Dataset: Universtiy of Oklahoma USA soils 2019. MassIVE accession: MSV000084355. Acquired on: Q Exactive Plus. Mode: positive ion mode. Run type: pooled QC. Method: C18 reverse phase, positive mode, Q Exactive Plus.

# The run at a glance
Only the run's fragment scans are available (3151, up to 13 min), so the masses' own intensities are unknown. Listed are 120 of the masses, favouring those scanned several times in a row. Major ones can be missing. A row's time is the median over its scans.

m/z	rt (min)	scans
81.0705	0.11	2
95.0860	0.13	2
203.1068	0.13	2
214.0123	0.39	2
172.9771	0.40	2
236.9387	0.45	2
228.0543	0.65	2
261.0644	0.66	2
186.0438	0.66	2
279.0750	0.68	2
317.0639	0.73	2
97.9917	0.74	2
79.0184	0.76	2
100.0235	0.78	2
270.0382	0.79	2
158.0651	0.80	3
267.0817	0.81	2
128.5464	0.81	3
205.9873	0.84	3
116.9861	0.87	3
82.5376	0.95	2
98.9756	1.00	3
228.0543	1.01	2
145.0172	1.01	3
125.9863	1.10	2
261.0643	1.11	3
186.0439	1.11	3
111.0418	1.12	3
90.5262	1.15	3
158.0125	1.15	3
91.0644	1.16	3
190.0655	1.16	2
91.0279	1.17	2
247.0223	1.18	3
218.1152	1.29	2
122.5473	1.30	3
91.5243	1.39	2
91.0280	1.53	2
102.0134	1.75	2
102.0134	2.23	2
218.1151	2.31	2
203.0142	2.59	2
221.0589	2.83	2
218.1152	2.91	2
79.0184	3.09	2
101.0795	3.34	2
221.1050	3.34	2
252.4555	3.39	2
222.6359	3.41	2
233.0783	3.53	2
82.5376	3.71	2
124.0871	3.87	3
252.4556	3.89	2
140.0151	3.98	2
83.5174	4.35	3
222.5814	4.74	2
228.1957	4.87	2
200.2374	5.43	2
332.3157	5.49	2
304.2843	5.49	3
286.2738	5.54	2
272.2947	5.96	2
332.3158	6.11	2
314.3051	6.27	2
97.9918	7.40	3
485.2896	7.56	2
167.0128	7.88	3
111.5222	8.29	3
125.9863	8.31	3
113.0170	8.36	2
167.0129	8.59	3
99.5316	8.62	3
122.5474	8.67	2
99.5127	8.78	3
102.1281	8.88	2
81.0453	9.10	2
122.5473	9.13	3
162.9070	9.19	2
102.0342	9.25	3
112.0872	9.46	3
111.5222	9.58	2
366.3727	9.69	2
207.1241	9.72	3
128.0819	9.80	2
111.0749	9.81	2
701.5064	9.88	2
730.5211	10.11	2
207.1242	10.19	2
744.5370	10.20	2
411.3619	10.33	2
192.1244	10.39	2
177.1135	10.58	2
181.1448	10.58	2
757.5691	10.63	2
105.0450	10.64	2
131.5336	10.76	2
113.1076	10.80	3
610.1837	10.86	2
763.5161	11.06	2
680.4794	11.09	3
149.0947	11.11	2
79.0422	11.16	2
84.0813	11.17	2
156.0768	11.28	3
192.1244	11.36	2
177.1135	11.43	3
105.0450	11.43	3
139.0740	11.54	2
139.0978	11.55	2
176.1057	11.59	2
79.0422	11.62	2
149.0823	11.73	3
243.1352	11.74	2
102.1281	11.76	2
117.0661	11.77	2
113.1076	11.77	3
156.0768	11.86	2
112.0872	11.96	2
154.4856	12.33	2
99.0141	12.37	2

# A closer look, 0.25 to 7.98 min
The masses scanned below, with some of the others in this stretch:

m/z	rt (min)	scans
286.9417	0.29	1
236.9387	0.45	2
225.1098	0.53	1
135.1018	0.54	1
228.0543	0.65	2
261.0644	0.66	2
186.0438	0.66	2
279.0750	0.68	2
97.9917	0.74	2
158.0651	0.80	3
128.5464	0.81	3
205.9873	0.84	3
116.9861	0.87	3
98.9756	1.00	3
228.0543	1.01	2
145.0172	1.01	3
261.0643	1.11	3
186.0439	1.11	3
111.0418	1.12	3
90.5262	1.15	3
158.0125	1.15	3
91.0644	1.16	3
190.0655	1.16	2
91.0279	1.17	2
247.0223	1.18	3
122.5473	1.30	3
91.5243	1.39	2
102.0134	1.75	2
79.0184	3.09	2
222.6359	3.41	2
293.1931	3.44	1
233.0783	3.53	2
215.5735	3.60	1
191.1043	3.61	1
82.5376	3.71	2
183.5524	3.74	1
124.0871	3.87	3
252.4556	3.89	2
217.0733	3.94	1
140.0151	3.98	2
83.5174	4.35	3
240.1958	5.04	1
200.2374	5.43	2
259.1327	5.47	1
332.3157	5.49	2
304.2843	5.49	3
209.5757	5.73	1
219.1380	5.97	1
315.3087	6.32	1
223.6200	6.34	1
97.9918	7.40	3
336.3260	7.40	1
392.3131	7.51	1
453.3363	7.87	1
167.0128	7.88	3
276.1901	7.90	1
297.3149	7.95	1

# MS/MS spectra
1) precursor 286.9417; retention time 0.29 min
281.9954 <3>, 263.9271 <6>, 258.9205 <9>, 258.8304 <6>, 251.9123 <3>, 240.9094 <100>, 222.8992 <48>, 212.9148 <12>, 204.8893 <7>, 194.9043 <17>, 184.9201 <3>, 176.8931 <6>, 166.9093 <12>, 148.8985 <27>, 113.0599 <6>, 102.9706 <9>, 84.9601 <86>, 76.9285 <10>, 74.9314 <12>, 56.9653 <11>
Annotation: Likely inorganic or metal-containing ion. (p = 0.80)

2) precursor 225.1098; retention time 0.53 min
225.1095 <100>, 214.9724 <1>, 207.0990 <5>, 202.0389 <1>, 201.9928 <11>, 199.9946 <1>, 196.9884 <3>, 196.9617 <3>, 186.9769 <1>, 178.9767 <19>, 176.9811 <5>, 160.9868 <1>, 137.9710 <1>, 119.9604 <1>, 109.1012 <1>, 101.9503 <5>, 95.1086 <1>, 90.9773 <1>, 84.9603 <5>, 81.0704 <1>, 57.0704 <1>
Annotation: Mass differences fit H2O to 207.0990. Low-mass fragments fit 57.0704 C4H9+. No formula scored well. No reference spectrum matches.

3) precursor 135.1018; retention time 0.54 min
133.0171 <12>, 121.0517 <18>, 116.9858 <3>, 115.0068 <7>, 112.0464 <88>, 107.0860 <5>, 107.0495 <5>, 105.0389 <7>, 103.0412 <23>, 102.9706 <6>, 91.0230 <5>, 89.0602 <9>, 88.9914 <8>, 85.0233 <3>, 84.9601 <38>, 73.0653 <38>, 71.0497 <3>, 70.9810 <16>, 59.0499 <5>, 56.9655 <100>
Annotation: Likely formula C6H14O3 ([M+H]+, ion C6H15O3+). Some main peaks are unassigned, so the spectrum may be mixed.

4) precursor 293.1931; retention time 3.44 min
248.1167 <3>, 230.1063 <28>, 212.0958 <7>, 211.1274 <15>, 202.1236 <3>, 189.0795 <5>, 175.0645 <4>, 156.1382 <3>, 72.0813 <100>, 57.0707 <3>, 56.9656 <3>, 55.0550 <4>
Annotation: Low-mass fragments fit 72.0813 C4H10N+. No formula scored well. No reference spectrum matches.

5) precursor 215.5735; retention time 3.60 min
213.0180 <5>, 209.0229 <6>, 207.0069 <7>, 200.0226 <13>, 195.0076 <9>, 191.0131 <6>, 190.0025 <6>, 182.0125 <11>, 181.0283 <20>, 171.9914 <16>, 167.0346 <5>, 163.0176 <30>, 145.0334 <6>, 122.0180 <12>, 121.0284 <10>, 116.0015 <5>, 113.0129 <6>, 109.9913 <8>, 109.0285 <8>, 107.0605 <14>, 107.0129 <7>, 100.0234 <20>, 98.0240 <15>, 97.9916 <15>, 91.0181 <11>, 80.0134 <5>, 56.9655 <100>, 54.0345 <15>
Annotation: No formula scored well. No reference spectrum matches.

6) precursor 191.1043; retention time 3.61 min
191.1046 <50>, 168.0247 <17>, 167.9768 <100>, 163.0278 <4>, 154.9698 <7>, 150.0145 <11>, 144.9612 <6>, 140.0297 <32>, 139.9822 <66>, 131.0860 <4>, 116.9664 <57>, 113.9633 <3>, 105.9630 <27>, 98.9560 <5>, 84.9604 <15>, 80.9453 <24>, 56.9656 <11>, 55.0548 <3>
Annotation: Likely inorganic or metal-containing ion. (p = 0.80)

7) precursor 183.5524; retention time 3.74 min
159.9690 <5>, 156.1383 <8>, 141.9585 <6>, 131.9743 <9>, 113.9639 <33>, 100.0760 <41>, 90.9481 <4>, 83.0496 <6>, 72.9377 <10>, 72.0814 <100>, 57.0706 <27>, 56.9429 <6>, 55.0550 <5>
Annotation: No formula scored well. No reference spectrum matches.

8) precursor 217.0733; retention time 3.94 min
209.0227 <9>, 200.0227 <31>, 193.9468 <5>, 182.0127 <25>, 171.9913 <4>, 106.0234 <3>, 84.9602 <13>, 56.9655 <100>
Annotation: Reads as calcium adduct ion (CaC6H15N3O3+). (p = 0.55)

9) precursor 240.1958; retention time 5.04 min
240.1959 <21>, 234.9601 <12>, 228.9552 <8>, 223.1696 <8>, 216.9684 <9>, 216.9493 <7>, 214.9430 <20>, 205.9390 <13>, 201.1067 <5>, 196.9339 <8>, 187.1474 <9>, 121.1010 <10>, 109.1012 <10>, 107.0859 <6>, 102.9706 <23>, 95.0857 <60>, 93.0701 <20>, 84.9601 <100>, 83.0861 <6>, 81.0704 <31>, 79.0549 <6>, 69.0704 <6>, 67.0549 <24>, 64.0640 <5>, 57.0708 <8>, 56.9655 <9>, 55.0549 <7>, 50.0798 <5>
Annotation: Best ion formula, uncertain: C14H26NO2+.

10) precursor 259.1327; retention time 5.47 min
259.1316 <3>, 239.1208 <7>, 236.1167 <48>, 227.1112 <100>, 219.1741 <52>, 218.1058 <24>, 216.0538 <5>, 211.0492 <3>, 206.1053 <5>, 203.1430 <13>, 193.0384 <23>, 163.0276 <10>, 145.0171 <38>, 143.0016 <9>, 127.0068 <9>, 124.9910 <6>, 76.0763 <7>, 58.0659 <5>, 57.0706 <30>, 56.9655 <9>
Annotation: Low-mass fragments fit 76.0763 C3H10NO+, 58.0659 C3H8N+, 57.0706 C4H9+. No formula scored well. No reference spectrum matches.

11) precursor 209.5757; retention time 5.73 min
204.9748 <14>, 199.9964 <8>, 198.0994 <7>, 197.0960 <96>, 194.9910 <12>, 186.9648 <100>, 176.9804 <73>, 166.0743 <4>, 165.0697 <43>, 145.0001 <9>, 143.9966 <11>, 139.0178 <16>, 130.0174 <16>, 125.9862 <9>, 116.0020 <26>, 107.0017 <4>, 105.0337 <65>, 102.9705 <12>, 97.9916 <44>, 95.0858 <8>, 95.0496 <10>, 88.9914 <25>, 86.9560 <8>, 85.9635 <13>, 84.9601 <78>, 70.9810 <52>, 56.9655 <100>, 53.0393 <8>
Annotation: No formula scored well. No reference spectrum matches.

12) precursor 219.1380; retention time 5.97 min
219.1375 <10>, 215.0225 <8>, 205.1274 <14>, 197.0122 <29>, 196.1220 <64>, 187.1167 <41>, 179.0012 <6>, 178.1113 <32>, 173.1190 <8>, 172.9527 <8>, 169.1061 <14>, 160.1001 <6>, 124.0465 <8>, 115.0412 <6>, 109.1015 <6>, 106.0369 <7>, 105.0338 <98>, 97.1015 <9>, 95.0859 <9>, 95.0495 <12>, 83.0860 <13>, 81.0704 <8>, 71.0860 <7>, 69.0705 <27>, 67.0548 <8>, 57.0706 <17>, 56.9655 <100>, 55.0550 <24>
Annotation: Best ion formula, uncertain: C14H19O2+. Some main peaks are unassigned, so the spectrum may be mixed.

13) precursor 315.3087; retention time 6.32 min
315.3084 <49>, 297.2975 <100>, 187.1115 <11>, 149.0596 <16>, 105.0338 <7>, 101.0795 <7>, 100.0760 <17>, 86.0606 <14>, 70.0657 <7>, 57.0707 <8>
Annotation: Ion formula C19H40NO2+; adduct and structure open. The selected precursor is its M+1 isotope peak.

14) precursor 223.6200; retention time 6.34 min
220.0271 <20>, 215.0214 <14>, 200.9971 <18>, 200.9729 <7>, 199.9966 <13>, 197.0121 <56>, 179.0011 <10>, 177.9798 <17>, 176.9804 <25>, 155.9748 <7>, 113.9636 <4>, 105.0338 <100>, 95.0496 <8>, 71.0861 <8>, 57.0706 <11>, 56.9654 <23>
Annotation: No formula scored well. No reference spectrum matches.

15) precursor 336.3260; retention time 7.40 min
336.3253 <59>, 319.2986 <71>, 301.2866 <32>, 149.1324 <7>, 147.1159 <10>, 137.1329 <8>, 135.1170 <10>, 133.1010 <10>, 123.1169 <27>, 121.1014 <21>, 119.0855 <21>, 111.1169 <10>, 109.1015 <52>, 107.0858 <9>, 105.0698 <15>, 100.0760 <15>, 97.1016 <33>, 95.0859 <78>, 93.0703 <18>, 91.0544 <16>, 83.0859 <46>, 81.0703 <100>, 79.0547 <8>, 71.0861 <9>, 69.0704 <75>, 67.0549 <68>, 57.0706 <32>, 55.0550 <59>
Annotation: Tentatively the lipid FA 22:2 amide (C22H41NO, [M+H]+). (p = 0.92).
Assigned peaks:
336.3253: C22H42NO+ precursor
149.1324: C11H17+ (loss of C11H25NO)
137.1329: C10H17+ (loss of C12H25NO)
135.1170: C10H15+
133.1010: C10H13+
123.1169: C9H15+
121.1014: C9H13+
119.0855: C9H11+
111.1169: C8H15+
109.1015: C8H13+
107.0858: C8H11+
105.0698: C8H9+
100.0760: C5H10NO+
97.1016: C7H13+
95.0859: C7H11+
93.0703: C7H9+
91.0544: C7H7+
83.0859: C6H11+
81.0703: C6H9+
79.0547: C6H7+
71.0861: C5H11+
69.0704: C5H9+
67.0549: C5H7+
57.0706: C4H9+
55.0550: C4H7+

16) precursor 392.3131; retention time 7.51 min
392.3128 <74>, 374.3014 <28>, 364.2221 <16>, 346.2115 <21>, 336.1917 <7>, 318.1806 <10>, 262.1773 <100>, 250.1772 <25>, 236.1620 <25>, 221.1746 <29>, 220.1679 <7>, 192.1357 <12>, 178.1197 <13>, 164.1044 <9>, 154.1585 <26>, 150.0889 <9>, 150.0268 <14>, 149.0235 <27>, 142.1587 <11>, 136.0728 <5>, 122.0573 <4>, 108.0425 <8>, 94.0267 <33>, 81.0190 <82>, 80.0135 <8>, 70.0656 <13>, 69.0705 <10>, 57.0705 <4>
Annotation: Best ion formula, uncertain: C22H43NNaO3+. This ion alone may not settle the call. (p = 0.81).
Assigned peaks:
392.3128: C22H43NNaO3+ precursor
262.1773: C14H25NNaO2+ (loss of C8H18O)
250.1772: C13H25NNaO2+ (loss of C9H18O)
236.1620: C12H23NNaO2+ (loss of C10H20O)
220.1679: C12H23NNaO+ (loss of C10H20O2)
192.1357: C10H19NNaO+
178.1197: C9H17NNaO+
164.1044: C8H15NNaO+
154.1585: C10H20N+
150.0889: C7H13NNaO+
142.1587: C9H20N+
136.0728: C6H11NNaO+
108.0425: C4H7NNaO+
94.0267: C3H5NNaO+
80.0135: C4H2NO+
70.0656: C4H8N+
69.0705: C5H9+
57.0705: C4H9+

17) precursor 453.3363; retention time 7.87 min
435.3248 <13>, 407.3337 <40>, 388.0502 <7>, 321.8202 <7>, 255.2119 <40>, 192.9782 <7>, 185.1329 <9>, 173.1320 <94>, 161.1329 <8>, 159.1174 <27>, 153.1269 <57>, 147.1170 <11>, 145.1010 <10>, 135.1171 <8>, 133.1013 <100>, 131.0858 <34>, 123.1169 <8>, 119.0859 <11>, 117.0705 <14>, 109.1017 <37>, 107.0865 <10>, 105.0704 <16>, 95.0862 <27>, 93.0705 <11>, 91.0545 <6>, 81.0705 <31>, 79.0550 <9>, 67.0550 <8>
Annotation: Likely formula C30H44O3 ([M+H]+, ion C30H45O3+). (p = 0.86).
Assigned peaks:
435.3248: C30H43O2+ (loss of H2O)
255.2119: C19H27+ (loss of C11H18O3)
185.1329: C14H17+
173.1320: C13H17+
161.1329: C12H17+
159.1174: C12H15+
153.1269: C10H17O+
147.1170: C11H15+
145.1010: C11H13+
135.1171: C10H15+
133.1013: C10H13+
131.0858: C10H11+
123.1169: C9H15+
119.0859: C9H11+
117.0705: C9H9+
109.1017: C8H13+
107.0865: C8H11+
105.0704: C8H9+
95.0862: C7H11+
93.0705: C7H9+
91.0545: C7H7+
81.0705: C6H9+
79.0550: C6H7+
67.0550: C5H7+

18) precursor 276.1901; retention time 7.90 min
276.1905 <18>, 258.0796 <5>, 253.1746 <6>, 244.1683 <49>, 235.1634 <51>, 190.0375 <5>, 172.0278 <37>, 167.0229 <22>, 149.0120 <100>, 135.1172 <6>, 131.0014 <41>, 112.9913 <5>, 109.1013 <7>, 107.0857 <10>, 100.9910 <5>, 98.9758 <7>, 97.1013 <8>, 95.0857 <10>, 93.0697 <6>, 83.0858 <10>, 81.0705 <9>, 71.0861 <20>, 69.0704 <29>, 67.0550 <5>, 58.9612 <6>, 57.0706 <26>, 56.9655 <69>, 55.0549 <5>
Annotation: Low-mass fragments fit 109.1013 C8H13+, 97.1013 C7H13+, 95.0857 C7H11+, 83.0858 C6H11+, 71.0861 C5H11+, 69.0704 C5H9+, 67.0550 C5H7+, 57.0706 C4H9+, 55.0549 C4H7+. No formula scored well. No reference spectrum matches.

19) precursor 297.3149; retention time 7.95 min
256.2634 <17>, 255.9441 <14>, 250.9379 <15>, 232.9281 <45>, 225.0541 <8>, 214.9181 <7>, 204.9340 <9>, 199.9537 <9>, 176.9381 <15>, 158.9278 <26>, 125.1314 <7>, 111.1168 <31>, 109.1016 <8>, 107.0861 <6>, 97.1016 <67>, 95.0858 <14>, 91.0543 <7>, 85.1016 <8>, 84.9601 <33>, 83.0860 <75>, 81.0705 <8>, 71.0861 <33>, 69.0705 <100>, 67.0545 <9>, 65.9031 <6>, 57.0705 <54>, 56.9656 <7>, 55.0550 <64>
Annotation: Likely formula C20H40O ([M+H]+, ion C20H41O+). (p = 0.79).
Assigned peaks:
111.1168: C8H15+ (loss of C12H26O)
109.1016: C8H13+
97.1016: C7H13+
95.0858: C7H11+
85.1016: C6H13+
83.0860: C6H11+
81.0705: C6H9+
71.0861: C5H11+
69.0705: C5H9+
67.0545: C5H7+
57.0705: C4H9+
55.0550: C4H7+

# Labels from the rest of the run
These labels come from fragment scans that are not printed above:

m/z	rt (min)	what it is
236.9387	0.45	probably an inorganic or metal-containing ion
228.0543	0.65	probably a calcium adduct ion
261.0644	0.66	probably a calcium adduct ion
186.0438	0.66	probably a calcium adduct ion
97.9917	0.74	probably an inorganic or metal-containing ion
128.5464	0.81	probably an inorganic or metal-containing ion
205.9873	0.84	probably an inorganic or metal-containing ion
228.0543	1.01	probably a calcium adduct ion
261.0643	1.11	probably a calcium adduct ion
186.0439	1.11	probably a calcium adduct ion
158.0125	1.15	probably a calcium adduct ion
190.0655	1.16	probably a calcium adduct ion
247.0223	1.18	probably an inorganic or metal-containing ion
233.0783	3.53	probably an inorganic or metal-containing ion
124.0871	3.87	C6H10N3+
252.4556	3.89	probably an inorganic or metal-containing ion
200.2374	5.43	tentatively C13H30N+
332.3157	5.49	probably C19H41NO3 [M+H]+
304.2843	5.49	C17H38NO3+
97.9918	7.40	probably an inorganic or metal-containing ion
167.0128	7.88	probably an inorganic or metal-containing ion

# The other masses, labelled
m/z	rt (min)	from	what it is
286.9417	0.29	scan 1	probably an inorganic or metal-containing ion
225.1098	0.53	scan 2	unassigned
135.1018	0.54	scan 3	probably C6H14O3 [M+H]+ (the spectrum may be mixed)
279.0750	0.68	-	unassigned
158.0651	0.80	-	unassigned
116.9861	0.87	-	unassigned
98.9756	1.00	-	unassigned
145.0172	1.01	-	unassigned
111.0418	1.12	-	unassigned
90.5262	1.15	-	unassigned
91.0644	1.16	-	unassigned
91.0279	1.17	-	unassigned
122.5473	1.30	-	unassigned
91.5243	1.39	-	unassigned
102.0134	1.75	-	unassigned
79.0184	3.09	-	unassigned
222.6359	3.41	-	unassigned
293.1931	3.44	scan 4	unassigned
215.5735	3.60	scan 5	unassigned
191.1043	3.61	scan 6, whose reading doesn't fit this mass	unassigned
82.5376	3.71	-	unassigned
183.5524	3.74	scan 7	unassigned
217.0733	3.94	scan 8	probably a calcium adduct ion
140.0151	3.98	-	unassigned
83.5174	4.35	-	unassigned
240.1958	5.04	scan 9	tentatively C14H26NO2+
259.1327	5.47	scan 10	unassigned
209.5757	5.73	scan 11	unassigned
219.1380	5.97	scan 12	tentatively C14H19O2+ (the spectrum may be mixed)
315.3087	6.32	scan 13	perhaps an isotope peak of C19H40NO2+
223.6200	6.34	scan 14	unassigned
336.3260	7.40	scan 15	tentatively FA 22:2 amide, C22H41NO [M+H]+, usually a lab contaminant
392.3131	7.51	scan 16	tentatively C22H43NNaO3+
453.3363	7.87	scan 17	probably C30H44O3 [M+H]+
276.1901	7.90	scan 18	unassigned
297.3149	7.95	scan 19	probably C20H40O [M+H]+